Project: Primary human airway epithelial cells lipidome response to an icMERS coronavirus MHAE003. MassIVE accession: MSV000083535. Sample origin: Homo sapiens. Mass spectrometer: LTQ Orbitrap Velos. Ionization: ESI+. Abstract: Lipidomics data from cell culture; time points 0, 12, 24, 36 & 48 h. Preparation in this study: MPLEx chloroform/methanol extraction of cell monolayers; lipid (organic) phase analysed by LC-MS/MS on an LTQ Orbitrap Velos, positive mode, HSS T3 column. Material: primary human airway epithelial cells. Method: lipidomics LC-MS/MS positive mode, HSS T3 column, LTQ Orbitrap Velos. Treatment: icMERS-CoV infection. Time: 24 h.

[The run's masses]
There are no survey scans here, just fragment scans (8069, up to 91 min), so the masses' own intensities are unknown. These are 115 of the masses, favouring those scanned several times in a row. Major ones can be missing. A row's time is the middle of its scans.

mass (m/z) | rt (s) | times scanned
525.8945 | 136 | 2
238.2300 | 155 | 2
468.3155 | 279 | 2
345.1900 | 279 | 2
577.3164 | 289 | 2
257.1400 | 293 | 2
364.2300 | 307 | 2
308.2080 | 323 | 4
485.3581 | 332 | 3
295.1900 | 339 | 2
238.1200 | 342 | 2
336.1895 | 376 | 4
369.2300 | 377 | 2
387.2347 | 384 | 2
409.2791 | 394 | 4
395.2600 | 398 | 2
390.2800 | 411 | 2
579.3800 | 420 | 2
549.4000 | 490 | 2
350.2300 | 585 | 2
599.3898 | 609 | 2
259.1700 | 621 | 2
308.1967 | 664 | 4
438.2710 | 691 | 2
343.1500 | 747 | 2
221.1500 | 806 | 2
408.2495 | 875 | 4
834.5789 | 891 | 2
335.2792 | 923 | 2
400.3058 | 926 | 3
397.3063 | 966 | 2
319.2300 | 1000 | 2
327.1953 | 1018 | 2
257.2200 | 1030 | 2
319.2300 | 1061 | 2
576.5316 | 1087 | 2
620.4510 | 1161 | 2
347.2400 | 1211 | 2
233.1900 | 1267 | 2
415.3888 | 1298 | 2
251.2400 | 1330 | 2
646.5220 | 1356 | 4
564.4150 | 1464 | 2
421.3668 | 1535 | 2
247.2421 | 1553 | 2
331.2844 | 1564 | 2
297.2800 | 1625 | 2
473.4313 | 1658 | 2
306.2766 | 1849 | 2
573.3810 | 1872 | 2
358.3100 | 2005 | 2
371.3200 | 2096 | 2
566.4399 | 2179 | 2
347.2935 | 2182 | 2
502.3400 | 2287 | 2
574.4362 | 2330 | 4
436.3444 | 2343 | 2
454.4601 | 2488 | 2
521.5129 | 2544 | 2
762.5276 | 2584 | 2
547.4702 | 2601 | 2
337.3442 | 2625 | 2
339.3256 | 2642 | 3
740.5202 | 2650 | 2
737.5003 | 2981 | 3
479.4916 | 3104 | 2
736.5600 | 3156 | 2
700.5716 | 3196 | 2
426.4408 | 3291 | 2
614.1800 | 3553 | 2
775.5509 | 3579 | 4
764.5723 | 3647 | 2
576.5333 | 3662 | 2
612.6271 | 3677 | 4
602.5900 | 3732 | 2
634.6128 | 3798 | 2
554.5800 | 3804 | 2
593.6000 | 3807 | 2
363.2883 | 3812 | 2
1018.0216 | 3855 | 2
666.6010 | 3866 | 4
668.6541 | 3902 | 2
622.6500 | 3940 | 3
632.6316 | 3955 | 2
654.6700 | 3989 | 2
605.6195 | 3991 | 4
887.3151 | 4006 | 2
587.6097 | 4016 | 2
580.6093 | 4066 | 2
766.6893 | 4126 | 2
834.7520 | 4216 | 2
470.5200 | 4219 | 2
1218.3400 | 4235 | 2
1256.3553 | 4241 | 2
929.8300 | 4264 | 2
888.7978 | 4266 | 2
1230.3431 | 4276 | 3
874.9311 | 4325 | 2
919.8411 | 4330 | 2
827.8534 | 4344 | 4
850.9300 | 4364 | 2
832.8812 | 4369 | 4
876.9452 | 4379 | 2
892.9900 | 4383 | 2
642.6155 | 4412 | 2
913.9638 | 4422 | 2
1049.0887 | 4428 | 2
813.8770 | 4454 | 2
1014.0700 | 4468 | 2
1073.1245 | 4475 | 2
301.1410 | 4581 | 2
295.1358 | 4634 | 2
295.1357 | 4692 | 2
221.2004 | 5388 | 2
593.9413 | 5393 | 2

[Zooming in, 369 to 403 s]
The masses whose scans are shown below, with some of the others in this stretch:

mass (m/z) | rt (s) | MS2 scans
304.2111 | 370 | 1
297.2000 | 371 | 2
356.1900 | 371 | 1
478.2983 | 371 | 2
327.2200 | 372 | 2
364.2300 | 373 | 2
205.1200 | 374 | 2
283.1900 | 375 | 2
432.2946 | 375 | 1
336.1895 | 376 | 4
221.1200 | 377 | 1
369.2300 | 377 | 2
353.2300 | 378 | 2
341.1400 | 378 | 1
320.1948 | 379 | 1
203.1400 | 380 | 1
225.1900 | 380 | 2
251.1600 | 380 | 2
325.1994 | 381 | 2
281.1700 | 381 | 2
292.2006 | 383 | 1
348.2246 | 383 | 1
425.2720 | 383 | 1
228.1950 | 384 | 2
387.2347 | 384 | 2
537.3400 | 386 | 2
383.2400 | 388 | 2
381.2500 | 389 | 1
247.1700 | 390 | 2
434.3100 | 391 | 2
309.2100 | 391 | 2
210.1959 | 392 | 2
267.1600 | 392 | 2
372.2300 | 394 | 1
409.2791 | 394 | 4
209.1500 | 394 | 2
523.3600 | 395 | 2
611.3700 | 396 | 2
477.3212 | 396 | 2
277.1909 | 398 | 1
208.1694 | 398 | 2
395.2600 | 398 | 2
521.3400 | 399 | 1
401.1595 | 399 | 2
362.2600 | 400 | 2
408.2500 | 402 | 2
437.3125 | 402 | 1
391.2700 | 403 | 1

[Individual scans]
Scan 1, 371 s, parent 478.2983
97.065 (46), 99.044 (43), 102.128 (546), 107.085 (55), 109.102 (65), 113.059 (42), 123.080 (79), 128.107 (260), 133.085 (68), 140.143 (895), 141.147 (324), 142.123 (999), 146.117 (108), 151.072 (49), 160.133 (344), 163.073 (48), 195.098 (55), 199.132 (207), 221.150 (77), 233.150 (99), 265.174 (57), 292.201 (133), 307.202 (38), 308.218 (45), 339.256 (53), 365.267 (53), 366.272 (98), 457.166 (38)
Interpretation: By mass alone: 140.143 C9H18N+, 109.102 C8H13+, 107.085 C8H11+, 102.128 C6H16N+.

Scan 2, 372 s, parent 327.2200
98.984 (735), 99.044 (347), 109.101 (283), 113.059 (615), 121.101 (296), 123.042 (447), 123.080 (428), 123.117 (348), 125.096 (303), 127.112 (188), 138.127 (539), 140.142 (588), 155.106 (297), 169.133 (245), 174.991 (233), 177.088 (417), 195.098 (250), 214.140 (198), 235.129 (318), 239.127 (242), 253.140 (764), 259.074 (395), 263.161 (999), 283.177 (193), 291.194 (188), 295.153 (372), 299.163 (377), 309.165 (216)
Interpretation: By mass alone: 140.142 C9H18N+, 138.127 C9H16N+, 127.112 C8H15O+, 123.117 C9H15+, 121.101 C9H13+, 109.101 C8H13+.

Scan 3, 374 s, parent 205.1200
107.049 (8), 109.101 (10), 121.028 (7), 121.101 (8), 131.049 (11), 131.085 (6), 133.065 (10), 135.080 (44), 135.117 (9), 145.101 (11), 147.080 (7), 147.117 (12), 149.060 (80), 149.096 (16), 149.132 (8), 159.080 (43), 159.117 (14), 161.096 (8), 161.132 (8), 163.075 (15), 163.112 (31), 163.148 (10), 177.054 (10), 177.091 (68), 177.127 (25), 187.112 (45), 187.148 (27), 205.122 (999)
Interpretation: C13H17O2+; most likely C13H16O2 as [M+H]+. No structure assigned.
Annotated peaks:
107.049: C7H7O+ (C6H10O lost)
109.101: C8H13+ (C5H4O2 lost)
121.028: C7H5O2+ (C6H12 lost)
121.101: C9H13+ (C4H4O2 lost)
131.049: C9H7O+ (C4H10O lost)
131.085: C10H11+ (C3H6O2 lost)
133.065: C9H9O+ (C4H8O lost)
135.080: C9H11O+ (C4H6O lost)
135.117: C10H15+ (C3H2O2 lost)
145.101: C11H13+ (C2H4O2 lost)
147.080: C10H11O+ (C3H6O lost)
147.117: C11H15+ (C2H2O2 lost)
149.060: C9H9O2+ (C4H8 lost)
149.096: C10H13O+ (C3H4O lost)
149.132: C11H17+ (C2O2 lost)
159.080: C11H11O+ (C2H6O lost)
159.117: C12H15+ (CH2O2 lost)
161.096: C11H13O+ (C2H4O lost)
161.132: C12H17+ (CO2 lost)
163.075: C10H11O2+ (C3H6 lost)
163.112: C11H15O+ (C2H2O lost)
177.091: C11H13O2+ (C2H4 lost)
177.127: C12H17O+ (CO lost)
187.112: C13H15O+ (H2O lost)
205.122: C13H17O2+ (precursor)

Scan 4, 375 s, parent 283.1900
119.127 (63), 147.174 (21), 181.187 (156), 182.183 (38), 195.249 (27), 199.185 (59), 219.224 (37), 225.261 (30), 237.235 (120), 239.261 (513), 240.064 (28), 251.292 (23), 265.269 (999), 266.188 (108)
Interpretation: Best ion formula, uncertain: C16H27O4+. This scan alone may not settle the call. Much of the strong signal is not assigned to this ion.

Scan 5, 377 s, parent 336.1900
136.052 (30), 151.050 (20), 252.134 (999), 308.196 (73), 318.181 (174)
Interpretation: Candidate ion formulas, none certain: C17H26N3O4+, score 0.87. The first would be C17H25N3O4 as [M+H]+. If C17H26N3O4+: peaks explained: 318.181 C17H24N3O3+, 308.196 C16H26N3O3+, 252.134 C12H18N3O3+. Neutral losses: H2O to 318.181.

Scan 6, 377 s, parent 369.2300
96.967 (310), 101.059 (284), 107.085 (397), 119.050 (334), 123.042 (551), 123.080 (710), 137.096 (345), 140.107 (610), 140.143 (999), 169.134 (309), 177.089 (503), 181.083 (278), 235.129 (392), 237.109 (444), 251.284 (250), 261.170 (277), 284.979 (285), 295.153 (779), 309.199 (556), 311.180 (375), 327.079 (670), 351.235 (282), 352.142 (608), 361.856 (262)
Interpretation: By mass alone: 140.143 C9H18N+, 140.107 C8H14NO+, 107.085 C8H11+.

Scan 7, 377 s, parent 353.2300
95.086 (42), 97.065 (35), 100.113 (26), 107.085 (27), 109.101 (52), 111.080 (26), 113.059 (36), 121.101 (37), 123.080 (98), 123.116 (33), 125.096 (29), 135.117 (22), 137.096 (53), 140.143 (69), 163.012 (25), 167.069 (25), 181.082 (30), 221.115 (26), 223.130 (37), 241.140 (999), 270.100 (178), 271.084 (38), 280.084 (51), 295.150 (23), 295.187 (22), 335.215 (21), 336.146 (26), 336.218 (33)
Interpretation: By mass alone: 140.143 C9H18N+, 109.101 C8H13+.

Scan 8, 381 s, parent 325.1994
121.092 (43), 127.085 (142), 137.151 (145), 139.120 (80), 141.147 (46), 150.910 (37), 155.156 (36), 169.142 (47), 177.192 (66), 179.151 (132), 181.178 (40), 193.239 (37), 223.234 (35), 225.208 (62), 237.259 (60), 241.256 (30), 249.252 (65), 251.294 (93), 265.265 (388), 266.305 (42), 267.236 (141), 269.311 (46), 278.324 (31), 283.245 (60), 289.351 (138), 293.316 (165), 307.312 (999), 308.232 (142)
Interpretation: Ion formula C18H29O5+; adduct and structure open. This scan alone may not settle the call. Much of the strong signal is not assigned to this ion.

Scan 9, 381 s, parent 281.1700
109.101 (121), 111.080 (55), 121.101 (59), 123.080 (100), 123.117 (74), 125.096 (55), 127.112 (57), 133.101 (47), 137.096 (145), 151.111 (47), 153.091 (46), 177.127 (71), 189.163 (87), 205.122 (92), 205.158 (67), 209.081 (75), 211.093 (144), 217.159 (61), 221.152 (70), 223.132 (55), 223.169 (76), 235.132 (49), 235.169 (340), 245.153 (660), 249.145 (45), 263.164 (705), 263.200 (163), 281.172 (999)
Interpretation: By mass alone: 109.101 C8H13+.

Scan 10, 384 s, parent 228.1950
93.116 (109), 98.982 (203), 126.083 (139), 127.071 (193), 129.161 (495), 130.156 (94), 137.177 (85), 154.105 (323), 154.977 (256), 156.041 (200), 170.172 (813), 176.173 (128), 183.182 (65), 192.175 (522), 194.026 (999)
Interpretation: Best ion formula, uncertain: C13H26NO2+. Much of the strong signal is not assigned to this ion.

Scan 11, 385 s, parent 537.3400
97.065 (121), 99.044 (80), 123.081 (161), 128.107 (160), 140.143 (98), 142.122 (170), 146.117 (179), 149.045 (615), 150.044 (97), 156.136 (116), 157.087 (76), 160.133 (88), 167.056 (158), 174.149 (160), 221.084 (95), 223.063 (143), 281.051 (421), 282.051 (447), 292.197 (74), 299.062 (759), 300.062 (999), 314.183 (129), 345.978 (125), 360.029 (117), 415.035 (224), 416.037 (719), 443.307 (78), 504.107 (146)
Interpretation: By mass alone: 140.143 C9H18N+, 128.107 C7H14NO+, 97.065 C6H9O+.

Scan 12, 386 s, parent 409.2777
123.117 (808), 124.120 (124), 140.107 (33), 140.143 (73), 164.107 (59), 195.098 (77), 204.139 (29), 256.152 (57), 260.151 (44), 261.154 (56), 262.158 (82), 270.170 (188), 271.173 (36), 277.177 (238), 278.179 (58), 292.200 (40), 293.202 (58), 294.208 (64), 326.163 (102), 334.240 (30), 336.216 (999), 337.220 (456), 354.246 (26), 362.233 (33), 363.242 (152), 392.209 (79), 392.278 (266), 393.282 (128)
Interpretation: By mass alone: 140.143 C9H18N+, 123.117 C9H15+.

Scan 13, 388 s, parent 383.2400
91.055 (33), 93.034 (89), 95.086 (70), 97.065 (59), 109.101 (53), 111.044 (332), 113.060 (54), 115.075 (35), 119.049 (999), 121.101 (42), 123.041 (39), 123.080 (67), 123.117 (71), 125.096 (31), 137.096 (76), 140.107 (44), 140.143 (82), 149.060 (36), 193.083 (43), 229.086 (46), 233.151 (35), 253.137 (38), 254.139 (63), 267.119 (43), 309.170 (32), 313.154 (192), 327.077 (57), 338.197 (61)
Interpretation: By mass alone: 140.143 C9H18N+, 123.117 C9H15+, 109.101 C8H13+, 95.086 C7H11+.

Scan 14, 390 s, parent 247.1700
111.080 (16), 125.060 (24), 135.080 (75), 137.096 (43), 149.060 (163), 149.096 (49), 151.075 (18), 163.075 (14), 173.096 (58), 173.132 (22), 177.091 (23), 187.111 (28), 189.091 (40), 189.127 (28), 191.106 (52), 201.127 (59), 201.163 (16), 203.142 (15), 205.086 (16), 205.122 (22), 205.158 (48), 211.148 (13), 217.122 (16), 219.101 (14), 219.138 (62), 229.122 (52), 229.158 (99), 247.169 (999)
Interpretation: C16H23O2+; most likely C16H22O2 as [M+H]+. No structure assigned.
Annotated peaks:
111.080: C7H11O+
125.060: C7H9O2+
135.080: C9H11O+
137.096: C9H13O+
149.060: C9H9O2+ (C7H14 lost)
149.096: C10H13O+ (C6H10O lost)
151.075: C9H11O2+ (C7H12 lost)
163.075: C10H11O2+ (C6H12 lost)
173.096: C12H13O+ (C4H10O lost)
173.132: C13H17+ (C3H6O2 lost)
177.091: C11H13O2+ (C5H10 lost)
187.111: C13H15O+ (C3H8O lost)
189.091: C12H13O2+ (C4H10 lost)
189.127: C13H17O+ (C3H6O lost)
191.106: C12H15O2+ (C4H8 lost)
201.127: C14H17O+ (C2H6O lost)
201.163: C15H21+ (CH2O2 lost)
203.142: C14H19O+ (C2H4O lost)
205.122: C13H17O2+ (C3H6 lost)
205.158: C14H21O+ (C2H2O lost)
211.148: C16H19+ (2 H2O lost)
217.122: C14H17O2+ (C2H6 lost)
219.138: C14H19O2+ (C2H4 lost)
229.158: C16H21O+ (H2O lost)
247.169: C16H23O2+ (precursor)

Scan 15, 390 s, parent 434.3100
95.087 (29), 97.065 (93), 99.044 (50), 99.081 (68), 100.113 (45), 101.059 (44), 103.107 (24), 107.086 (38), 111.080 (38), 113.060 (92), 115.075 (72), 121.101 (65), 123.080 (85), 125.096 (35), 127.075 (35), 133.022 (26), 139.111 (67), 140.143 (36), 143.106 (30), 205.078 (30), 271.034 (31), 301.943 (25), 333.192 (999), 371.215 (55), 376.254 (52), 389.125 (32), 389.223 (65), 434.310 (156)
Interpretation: Best ion formula, uncertain: C22H44NO7+.
Annotated peaks:
97.065: C6H9O+
99.044: C5H7O2+
99.081: C6H11O+
100.113: C6H14N+
101.059: C5H9O2+
113.060: C6H9O2+
115.075: C6H11O2+
121.101: C9H13+
123.080: C8H11O+
139.111: C9H15O+
333.192: C16H29O7+
434.310: C22H44NO7+ (precursor)

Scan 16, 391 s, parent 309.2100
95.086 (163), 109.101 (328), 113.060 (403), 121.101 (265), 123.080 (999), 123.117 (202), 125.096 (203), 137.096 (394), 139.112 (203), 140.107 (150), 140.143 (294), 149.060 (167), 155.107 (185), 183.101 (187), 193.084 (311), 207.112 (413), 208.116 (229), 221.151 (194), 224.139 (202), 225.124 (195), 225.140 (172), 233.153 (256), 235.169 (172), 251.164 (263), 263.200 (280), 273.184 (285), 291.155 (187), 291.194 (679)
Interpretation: By mass alone: 140.143 C9H18N+, 123.117 C9H15+, 121.101 C9H13+, 109.101 C8H13+, 95.086 C7H11+.

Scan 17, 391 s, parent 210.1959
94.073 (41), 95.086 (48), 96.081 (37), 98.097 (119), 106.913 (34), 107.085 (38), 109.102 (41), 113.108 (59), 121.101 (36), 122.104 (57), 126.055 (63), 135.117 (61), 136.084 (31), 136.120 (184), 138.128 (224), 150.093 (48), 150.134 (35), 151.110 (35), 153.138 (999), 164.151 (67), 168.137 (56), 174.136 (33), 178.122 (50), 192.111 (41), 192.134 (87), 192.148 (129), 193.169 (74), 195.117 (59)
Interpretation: Best ion formula, uncertain: C12H24N3+.
Candidates for C12H23N3 [M+H]+, with the chance of each:
CC12CN3CC(C)(CN(C1)C3(C)C)C2N, p=5%
CC(C)C12CN3CN(CC(C)(C3)C1N)C2, p=4%
CCCC12CN3CN(CC(C)(C3)C1N)C2, p=3%
not listed, p=88%
Annotated peaks:
95.086: C7H11+
98.097: C6H12N+
109.102: C8H13+
113.108: C6H13N2+ (C6H11N lost)
135.117: C10H15+ (C2H9N3 lost)
138.128: C9H16N+ (C3H8N2 lost)
153.138: C9H17N2+ (C3H7N lost)
193.169: C12H21N2+ (NH3 lost)

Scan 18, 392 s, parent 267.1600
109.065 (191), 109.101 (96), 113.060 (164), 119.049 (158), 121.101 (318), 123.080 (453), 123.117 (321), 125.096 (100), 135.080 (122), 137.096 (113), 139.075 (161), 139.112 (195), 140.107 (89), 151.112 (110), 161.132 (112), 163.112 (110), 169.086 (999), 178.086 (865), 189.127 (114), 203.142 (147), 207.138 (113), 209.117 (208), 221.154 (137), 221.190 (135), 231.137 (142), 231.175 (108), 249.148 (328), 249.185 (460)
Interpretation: Best ion formula, uncertain: C15H23O4+.
Annotated peaks:
109.065: C7H9O+
109.101: C8H13+
113.060: C6H9O2+
119.049: C8H7O+
121.101: C9H13+
123.080: C8H11O+
123.117: C9H15+
125.096: C8H13O+
135.080: C9H11O+
137.096: C9H13O+
139.075: C8H11O2+
139.112: C9H15O+
151.112: C10H15O+
161.132: C12H17+
163.112: C11H15O+
169.086: C9H13O3+ (C6H10O lost)
189.127: C13H17O+ (C2H6O3 lost)
203.142: C14H19O+ (CH2O2 + H2O lost)
207.138: C13H19O2+ (C2H4O2 lost)
209.117: C12H17O3+ (C3H6O lost)
221.154: C14H21O2+ (CH2O2 lost)
231.137: C15H19O2+ (2 H2O lost)
249.148: C15H21O3+ (H2O lost)

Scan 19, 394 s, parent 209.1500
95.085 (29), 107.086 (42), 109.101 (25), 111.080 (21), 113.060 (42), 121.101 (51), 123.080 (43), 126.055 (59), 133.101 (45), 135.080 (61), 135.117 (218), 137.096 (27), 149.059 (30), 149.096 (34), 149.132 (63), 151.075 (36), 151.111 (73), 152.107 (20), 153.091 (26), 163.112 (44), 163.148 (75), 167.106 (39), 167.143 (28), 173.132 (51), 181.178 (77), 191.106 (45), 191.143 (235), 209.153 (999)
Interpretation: No confident match or formula.

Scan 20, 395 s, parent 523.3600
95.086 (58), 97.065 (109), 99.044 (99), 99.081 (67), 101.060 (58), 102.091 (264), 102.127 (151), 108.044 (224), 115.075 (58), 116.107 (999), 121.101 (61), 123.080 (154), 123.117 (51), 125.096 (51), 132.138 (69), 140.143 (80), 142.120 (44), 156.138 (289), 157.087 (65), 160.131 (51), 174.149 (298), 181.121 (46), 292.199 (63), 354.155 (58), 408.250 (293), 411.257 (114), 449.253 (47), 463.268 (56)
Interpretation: By mass alone: 140.143 C9H18N+, 132.138 C7H18NO+, 123.117 C9H15+, 121.101 C9H13+, 102.127 C6H16N+, 101.060 C5H9O2+, 95.086 C7H11+.

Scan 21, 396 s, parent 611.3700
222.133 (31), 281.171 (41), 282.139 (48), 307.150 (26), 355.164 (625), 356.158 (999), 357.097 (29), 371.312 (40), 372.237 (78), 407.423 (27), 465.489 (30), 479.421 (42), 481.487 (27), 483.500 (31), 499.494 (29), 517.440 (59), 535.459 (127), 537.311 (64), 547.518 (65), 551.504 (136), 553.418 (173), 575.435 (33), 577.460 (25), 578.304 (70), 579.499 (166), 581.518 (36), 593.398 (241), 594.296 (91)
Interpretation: Reads as siloxane background ion. This scan alone may not settle the call.

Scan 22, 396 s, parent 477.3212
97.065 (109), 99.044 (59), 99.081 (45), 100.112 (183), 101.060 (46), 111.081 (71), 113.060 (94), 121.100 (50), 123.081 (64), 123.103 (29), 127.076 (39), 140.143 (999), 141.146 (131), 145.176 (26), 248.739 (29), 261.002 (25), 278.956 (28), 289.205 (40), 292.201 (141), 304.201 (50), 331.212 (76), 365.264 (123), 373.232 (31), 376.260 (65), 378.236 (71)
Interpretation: By mass alone: 140.143 C9H18N+, 100.112 C6H14N+.

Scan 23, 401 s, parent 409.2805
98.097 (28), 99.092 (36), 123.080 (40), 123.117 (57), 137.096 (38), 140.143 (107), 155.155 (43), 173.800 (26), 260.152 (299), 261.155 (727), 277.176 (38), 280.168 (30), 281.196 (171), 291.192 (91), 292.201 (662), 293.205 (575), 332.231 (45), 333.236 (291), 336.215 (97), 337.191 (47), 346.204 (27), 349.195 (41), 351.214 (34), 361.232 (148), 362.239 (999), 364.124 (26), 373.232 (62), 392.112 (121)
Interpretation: By mass alone: 140.143 C9H18N+, 123.117 C9H15+.

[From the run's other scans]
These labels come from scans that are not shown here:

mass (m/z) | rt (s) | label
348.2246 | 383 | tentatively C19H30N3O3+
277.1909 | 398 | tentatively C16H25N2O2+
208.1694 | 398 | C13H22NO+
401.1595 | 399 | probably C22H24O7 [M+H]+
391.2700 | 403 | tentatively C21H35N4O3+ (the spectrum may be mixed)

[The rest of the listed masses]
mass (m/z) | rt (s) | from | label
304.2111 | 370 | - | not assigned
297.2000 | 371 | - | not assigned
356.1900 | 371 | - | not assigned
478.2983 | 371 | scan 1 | not assigned
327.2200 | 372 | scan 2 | not assigned
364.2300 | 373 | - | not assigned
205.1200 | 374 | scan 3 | probably C13H16O2 [M+H]+
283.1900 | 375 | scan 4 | tentatively C16H27O4+ (the spectrum may be mixed)
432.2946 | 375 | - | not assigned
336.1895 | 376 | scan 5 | not assigned
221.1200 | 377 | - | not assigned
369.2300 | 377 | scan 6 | not assigned
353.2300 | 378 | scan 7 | not assigned
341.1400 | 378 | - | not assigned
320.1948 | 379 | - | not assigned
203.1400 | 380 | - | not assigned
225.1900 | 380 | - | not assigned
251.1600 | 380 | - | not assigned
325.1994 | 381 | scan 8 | probably C18H29O5+ (the spectrum may be mixed)
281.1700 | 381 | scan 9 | not assigned
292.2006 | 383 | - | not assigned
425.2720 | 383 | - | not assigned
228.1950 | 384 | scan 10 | tentatively C13H26NO2+ (the spectrum may be mixed)
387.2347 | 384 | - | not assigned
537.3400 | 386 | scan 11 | not assigned
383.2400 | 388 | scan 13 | not assigned
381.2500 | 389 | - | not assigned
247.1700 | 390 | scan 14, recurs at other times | probably C16H22O2 [M+H]+ (perhaps background, or a peak's tail)
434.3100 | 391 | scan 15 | tentatively C22H44NO7+
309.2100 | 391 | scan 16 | not assigned
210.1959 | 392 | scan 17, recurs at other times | tentatively C12H24N3+ (perhaps background, or a peak's tail)
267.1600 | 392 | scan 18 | tentatively C15H23O4+
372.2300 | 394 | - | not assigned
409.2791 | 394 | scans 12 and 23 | not assigned
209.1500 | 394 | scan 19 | not assigned
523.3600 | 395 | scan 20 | not assigned
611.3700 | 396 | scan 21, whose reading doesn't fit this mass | not assigned
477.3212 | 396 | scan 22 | not assigned
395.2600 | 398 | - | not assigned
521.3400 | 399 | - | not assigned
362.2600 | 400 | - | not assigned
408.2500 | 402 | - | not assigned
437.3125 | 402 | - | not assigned